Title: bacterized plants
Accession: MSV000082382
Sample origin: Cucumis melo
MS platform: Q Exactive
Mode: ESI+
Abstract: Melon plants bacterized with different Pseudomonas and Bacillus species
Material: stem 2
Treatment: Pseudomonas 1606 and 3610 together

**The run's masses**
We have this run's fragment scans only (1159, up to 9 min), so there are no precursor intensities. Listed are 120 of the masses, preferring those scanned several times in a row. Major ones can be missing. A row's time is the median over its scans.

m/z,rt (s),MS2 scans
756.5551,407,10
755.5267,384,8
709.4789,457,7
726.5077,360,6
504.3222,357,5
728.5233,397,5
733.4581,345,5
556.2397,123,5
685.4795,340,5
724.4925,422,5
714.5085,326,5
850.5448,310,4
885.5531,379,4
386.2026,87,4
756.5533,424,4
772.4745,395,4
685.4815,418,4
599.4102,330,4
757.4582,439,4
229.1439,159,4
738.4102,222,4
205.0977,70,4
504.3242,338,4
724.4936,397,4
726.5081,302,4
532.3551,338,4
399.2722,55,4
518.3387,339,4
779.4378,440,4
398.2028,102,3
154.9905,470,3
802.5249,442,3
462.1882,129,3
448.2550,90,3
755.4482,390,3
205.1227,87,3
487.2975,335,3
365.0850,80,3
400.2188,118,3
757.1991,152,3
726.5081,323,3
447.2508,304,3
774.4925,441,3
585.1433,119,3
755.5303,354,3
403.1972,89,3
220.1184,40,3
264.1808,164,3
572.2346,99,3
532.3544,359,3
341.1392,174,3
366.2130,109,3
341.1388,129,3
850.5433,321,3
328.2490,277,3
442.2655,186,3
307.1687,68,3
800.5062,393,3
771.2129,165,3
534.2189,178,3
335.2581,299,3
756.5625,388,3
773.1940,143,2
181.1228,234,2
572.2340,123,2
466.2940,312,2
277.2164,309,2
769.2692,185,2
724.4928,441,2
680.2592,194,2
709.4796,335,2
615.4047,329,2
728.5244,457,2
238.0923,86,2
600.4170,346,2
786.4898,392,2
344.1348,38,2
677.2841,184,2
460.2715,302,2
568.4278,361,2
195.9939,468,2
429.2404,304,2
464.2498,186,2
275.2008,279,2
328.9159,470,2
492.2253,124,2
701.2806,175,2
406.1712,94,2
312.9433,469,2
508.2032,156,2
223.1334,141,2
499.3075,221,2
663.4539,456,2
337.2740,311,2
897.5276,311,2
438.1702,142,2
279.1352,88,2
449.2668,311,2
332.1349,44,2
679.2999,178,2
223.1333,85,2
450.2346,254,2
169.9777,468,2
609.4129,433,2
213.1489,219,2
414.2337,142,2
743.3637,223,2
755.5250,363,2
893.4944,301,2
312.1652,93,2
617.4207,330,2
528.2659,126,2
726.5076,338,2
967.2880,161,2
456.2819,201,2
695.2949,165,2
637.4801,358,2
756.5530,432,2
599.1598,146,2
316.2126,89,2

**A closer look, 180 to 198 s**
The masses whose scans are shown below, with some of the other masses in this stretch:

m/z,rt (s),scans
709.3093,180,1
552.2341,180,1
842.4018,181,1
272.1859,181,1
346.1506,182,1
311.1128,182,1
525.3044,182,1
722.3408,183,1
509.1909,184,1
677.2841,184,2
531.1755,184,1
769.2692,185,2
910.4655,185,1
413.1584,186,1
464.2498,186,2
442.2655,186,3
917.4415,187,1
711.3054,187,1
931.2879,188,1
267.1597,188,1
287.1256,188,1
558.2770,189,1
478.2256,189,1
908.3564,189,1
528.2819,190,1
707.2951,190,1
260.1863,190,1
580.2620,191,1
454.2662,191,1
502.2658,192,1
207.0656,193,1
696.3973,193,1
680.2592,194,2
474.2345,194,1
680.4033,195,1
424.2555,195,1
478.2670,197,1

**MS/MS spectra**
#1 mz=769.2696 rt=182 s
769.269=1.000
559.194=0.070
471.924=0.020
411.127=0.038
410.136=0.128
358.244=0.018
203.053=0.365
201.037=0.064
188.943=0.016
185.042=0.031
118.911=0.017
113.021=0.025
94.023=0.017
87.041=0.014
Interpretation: Likely formula C37H46O16 ([M+Na]+, ion C37H46NaO16+). Confidence 0.92. Likely class: Lignan glycosides.
Assigned peaks: 769.269 precursor | 559.194 C30H32NaO9+ | 411.127 C17H24NaO10+ | 410.136 C23H22O7+• | 203.053 C6H12NaO6+ | 201.037 C6H10NaO6+ | 185.042 C6H10NaO5+ | 113.021 C3H6NaO3+

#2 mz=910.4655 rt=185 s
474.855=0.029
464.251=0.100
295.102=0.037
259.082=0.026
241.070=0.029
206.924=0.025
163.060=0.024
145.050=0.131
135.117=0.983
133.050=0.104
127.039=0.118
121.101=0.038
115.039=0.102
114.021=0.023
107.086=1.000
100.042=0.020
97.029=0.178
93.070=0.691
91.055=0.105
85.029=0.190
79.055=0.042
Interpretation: [2M+NH4]+ of C21H34O10: CC1(C)C2CC=C(COC3OC(COC4OCC(O)(CO)C4O)C(O)C(O)C3O)C1C2, or an isomer much like it. Confidence 0.91. Likely class: Prenol lipids. Another ion of the same compound would help confirm this.
Assigned peaks: 464.251 C21H38NO10+ | 145.050 C6H9O4+ | 135.117 C10H15+ | 133.050 C5H9O4+ | 127.039 C6H7O3+ | 115.039 C5H7O3+ | 107.086 C8H11+ | 97.029 C5H5O2+ | 93.070 C7H9+ | 91.055 C7H7+ | 85.029 C4H5O2+ | 79.055 C6H7+

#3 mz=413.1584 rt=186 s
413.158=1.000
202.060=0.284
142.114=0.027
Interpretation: Ion formula probably C21H26NaO7+. This scan alone may not settle the call. Confidence 0.73.
Assigned peaks: 413.158 precursor | 202.060 C10H11NaO3+•

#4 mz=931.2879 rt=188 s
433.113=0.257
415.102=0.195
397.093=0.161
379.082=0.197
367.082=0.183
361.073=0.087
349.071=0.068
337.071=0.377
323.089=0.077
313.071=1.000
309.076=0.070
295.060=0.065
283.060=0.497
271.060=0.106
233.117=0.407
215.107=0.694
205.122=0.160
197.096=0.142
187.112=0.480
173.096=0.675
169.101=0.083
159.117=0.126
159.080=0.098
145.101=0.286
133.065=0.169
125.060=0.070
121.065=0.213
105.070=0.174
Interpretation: Ion formula probably C42H52NaO22+. Another ion of the same compound would help confirm this. Confidence 0.57.
Assigned peaks: 433.113 C21H21O10+ | 415.102 C21H19O9+ | 397.093 C21H17O8+ | 379.082 C21H15O7+ | 367.082 C20H15O7+ | 349.071 C20H13O6+ | 337.071 C19H13O6+ | 323.089 C17H16NaO5+ | 313.071 C17H13O6+ | 309.076 C18H13O5+ | 295.060 C17H11O5+ | 283.060 C16H11O5+ | 271.060 C15H11O5+ | 233.117 C14H17O3+ | 215.107 C14H15O2+ | 205.122 C13H17O2+ | 197.096 C14H13O+ | 187.112 C13H15O+ | 173.096 C12H13O+ | 169.101 C13H13+ | 159.117 C12H15+ | 159.080 C11H11O+ | 145.101 C11H13+ | 133.065 C9H9O+ | 125.060 C7H9O2+ | 121.065 C8H9O+ | 105.070 C8H9+

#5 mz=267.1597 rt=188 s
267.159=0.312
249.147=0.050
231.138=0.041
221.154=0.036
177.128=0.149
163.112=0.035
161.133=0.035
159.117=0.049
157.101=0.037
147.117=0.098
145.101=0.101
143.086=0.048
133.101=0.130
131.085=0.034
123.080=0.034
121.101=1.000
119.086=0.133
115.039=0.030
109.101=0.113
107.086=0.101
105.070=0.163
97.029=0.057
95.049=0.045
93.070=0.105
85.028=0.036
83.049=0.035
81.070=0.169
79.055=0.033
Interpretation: Composition C15H23O4+; not identified further. Confidence 1.00.
Assigned peaks: 267.159 precursor | 231.138 C15H19O2+ (2 H2O lost) | 177.128 C12H17O+ (C3H6O3 lost) | 159.117 C12H15+ | 147.117 C11H15+ | 145.101 C11H13+ | 143.086 C11H11+ | 133.101 C10H13+ | 121.101 C9H13+ | 119.086 C9H11+ | 109.101 C8H13+ | 107.086 C8H11+ | 105.070 C8H9+ | 97.029 C5H5O2+ | 95.049 C6H7O+ | 93.070 C7H9+ | 81.070 C6H9+

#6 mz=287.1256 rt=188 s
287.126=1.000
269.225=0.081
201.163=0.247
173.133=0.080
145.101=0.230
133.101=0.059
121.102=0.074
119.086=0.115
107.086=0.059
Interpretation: Ion formula probably C15H20NaO4+. Confidence 0.85.
Assigned peaks: 287.126 precursor | 173.133 C13H17+ | 145.101 C11H13+ | 133.101 C10H13+ | 121.102 C9H13+ | 119.086 C9H11+ | 107.086 C8H11+
Possible structures for C15H20O4 [M+Na]+ (probability): 0.11 Phomenone, C=C(CO)C12OC1C1(C)C(=CC2=O)CCC(O)C1C | 0.89 none of these

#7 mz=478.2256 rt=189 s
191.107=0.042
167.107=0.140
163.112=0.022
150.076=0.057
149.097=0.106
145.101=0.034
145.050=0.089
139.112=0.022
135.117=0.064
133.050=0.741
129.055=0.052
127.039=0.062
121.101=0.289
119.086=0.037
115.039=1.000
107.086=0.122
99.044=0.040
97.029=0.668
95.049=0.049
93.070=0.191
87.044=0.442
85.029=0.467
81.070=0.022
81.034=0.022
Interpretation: Small ions: 167.107 C10H15O2+, 150.076 C5H12NO4+, 149.097 C10H13O+, 145.050 C6H9O4+, 135.117 C10H15+, 133.050 C5H9O4+, 129.055 C6H9O3+, 127.039 C6H7O3+, 121.101 C9H13+, 115.039 C5H7O3+, 107.086 C8H11+, 97.029 C5H5O2+, 93.070 C7H9+, 87.044 C4H7O2+, 85.029 C4H5O2+. Ranked ion formulas (unconfirmed): C25H36NO6S+, score 0.38. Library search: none.

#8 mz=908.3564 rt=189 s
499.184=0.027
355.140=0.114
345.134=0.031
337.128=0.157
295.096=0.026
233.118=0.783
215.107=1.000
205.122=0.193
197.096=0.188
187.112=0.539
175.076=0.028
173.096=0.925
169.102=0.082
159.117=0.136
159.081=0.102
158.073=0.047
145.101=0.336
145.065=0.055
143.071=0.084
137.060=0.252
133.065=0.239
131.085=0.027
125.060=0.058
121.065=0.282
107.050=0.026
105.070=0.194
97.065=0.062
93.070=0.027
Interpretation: Small ions: 169.102 C13H13+, 159.117 C12H15+, 145.101 C11H13+, 143.071 C7H11O3+, 125.060 C7H9O2+, 121.065 C8H9O+, 105.070 C8H9+, 97.065 C6H9O+. Formula: undetermined. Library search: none.

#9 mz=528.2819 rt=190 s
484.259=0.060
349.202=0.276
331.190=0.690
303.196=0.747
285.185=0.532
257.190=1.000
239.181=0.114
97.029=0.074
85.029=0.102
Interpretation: Likely formula C26H38O10 ([M+NH4]+, ion C26H42NO10+). Confidence 0.97.
Assigned peaks: 349.202 C20H29O5+ | 331.190 C20H27O4+ | 303.196 C19H27O3+ | 285.185 C19H25O2+ | 257.190 C18H25O+ | 97.029 C5H5O2+ | 85.029 C4H5O2+

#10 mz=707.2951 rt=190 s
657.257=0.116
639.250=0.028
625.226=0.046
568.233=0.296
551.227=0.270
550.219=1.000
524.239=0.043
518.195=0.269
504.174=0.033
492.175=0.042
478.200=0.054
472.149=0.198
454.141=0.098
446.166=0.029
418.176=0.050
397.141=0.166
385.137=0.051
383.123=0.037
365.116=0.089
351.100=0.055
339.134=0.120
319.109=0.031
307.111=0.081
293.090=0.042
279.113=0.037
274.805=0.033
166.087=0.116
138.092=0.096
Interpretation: Likely formula C36H42N4O11 ([M+H]+, ion C36H43N4O11+). Confidence 0.76.
Assigned peaks: 657.257 C35H37N4O9+ | 568.233 C34H34NO7+ | 551.227 C31H35O9+ | 550.219 C29H32N3O8+ | 524.239 C28H34N3O7+ | 472.149 C26H22N3O6+ | 454.141 C26H20N3O5+ | 418.176 C24H24N3O4+ | 397.141 C21H21N2O6+ | 339.134 C19H19N2O4+ | 166.087 C9H12NO2+ | 138.092 C8H12NO+

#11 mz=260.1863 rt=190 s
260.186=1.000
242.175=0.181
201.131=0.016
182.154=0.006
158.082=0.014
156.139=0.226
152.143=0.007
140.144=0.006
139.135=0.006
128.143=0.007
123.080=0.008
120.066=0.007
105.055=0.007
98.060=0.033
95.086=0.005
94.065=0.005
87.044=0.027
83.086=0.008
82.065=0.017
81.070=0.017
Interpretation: Composition C13H26NO4+; not identified further. Confidence 1.00.
Assigned peaks: 260.186 precursor | 242.175 C13H24NO3+ (H2O lost) | 158.082 C7H12NO3+ | 156.139 C9H18NO+ | 98.060 C5H8NO+ | 87.044 C4H7O2+ | 82.065 C5H8N+ | 81.070 C6H9+

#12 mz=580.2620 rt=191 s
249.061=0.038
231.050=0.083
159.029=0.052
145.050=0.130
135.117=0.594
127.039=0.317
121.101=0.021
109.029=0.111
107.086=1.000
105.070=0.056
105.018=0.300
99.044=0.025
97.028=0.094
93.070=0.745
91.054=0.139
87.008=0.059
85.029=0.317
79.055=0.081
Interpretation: Likely formula C25H38O14 ([M+NH4]+, ion C25H42NO14+). Confidence 0.84. Likely class: Prenol lipids.
Assigned peaks: 231.050 C9H11O7+ | 159.029 C6H7O5+ | 145.050 C6H9O4+ | 135.117 C10H15+ | 127.039 C6H7O3+ | 109.029 C6H5O2+ | 107.086 C8H11+ | 105.070 C8H9+ | 105.018 C3H5O4+ | 97.028 C5H5O2+ | 93.070 C7H9+ | 91.054 C7H7+ | 87.008 C3H3O3+ | 85.029 C4H5O2+ | 79.055 C6H7+

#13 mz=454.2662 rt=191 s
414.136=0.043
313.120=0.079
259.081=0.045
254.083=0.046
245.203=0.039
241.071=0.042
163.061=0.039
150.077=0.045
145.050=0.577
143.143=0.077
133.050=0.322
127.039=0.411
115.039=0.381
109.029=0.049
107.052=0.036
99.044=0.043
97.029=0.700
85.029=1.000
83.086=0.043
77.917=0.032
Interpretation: Likely formula C20H36O10 ([M+NH4]+, ion C20H40NO10+). Confidence 0.99.
Assigned peaks: 241.071 C11H13O6+ | 150.077 C5H12NO4+ | 145.050 C6H9O4+ | 143.143 C9H19O+ | 133.050 C5H9O4+ | 127.039 C6H7O3+ | 115.039 C5H7O3+ | 109.029 C6H5O2+ | 99.044 C5H7O2+ | 97.029 C5H5O2+ | 85.029 C4H5O2+ | 83.086 C6H11+

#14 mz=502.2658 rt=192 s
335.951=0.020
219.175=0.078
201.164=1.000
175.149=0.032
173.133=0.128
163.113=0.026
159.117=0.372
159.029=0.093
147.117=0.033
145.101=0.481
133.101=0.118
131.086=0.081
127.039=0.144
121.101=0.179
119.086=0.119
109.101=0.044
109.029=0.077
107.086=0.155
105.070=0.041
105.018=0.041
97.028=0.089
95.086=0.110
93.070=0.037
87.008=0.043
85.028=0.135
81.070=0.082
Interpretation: Likely formula C24H36O10 ([M+NH4]+, ion C24H40NO10+). Confidence 0.83. Likely class: Prenol lipids.
Assigned peaks: 219.175 C15H23O+ | 201.164 C15H21+ | 173.133 C13H17+ | 159.117 C12H15+ | 159.029 C6H7O5+ | 145.101 C11H13+ | 133.101 C10H13+ | 131.086 C10H11+ | 127.039 C6H7O3+ | 121.101 C9H13+ | 119.086 C9H11+ | 109.101 C8H13+ | 109.029 C6H5O2+ | 107.086 C8H11+ | 105.070 C8H9+ | 105.018 C3H5O4+ | 97.028 C5H5O2+ | 95.086 C7H11+ | 87.008 C3H3O3+ | 85.028 C4H5O2+ | 81.070 C6H9+

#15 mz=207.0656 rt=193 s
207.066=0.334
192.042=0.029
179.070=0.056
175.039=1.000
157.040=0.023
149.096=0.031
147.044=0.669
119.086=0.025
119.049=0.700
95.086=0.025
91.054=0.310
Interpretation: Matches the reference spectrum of Sinapic acid. Formula C11H12O5, ion [M+H-H2O]+, structure COc1cc(C=CC(=O)O)cc(OC)c1O. Compound class: Phenylpropanoids and polyketides > Cinnamic acids and derivatives.
Assigned peaks: 207.066 precursor | 179.070 C10H11O3+ (CO lost) | 175.039 C10H7O3+ (CH4O lost) | 147.044 C9H7O2+ coumaroyl acylium | 119.049 C8H7O+ (C3H4O3 lost) | 91.054 C7H7+ benzyl/tropylium

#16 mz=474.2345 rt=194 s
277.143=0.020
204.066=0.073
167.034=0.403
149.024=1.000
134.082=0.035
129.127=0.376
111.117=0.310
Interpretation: Likely formula C22H32O10 ([M+NH4]+, ion C22H36NO10+). Confidence 0.79.
Assigned peaks: 204.066 C11H10NO3+ | 167.034 C8H7O4+ | 149.024 C8H5O3+ | 129.127 C8H17O+ | 111.117 C8H15+

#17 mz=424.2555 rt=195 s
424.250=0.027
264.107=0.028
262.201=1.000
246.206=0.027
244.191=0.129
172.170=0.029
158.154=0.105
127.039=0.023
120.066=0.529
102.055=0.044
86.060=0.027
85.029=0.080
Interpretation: Ion formula probably C19H38NO9+. Another ion of the same compound would help confirm this. Confidence 0.79.
Assigned peaks: 424.250 precursor | 262.201 C13H28NO4+ | 244.191 C13H26NO3+ | 158.154 C9H20NO+ | 120.066 C4H10NO3+ | 102.055 C4H8NO2+ | 85.029 C4H5O2+

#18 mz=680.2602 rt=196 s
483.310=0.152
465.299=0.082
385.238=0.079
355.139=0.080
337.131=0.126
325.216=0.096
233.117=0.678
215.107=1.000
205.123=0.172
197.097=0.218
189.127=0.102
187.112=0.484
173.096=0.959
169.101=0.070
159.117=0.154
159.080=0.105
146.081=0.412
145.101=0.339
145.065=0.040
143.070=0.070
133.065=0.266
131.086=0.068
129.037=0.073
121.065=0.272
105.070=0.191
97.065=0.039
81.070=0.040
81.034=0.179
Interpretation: Small ions: 169.101 C13H13+, 159.117 C12H15+, 146.081 C6H12NO3+, 145.101 C11H13+, 143.070 C7H11O3+, 131.086 C10H11+, 121.065 C8H9O+, 105.070 C8H9+, 81.034 C5H5O+. Ranked ion formulas (unconfirmed): C25H46NO20+, score 0.20. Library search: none.

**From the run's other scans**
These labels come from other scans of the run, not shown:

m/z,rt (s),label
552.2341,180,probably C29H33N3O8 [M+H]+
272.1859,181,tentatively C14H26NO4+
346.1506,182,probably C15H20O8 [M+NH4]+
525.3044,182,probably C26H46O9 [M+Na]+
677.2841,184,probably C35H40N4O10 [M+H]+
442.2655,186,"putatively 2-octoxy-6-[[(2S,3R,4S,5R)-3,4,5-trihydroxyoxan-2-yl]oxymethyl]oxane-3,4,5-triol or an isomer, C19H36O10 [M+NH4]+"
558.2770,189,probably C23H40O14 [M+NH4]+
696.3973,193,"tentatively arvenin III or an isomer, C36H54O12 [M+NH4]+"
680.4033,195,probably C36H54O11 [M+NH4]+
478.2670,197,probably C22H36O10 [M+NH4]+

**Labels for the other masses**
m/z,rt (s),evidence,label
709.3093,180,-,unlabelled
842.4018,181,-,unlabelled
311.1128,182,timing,probably [M+H-H2O]+ of the molecule that gives 346.1506 (C15H20O8)
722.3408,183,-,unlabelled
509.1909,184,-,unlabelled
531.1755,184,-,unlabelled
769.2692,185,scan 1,probably C37H46O16 [M+Na]+
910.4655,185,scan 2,"likely CC1(C)C2CC=C(COC3OC(COC4OCC(O)(CO)C4O)C(O)C(O)C3O)C1C2 or an isomer, C21H34O10 [2M+NH4]+"
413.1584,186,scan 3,tentatively C21H26NaO7+
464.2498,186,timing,probably [M+NH4]+ of the molecule that gives 910.4655 (C21H34O10)
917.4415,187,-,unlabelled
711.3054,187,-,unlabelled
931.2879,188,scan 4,tentatively C42H52NaO22+
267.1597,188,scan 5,C15H23O4+
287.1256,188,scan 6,tentatively C15H20NaO4+
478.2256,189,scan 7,unlabelled
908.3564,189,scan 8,unlabelled
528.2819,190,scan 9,probably C26H38O10 [M+NH4]+
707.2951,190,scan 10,probably C36H42N4O11 [M+H]+
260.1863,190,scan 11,C13H26NO4+
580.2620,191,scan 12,probably C25H38O14 [M+NH4]+
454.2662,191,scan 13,probably C20H36O10 [M+NH4]+
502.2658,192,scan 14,probably C24H36O10 [M+NH4]+
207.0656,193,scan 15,"putatively Sinapic acid, C11H12O5 [M+H-H2O]+"
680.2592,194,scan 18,unlabelled
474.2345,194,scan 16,probably C22H32O10 [M+NH4]+
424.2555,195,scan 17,tentatively C19H38NO9+

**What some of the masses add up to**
- At 182 s, 2 masses probably come from one molecule, C15H20O8: 346.1506 [M+NH4]+ and 311.1128 [M+H-H2O]+.
- At 185 s, 2 masses probably come from one molecule, likely CC1(C)C2CC=C(COC3OC(COC4OCC(O)(CO)C4O)C(O)C(O)C3O)C1C2 or an isomer (C21H34O10): 910.4655 [2M+NH4]+ and 464.2498 [M+NH4]+.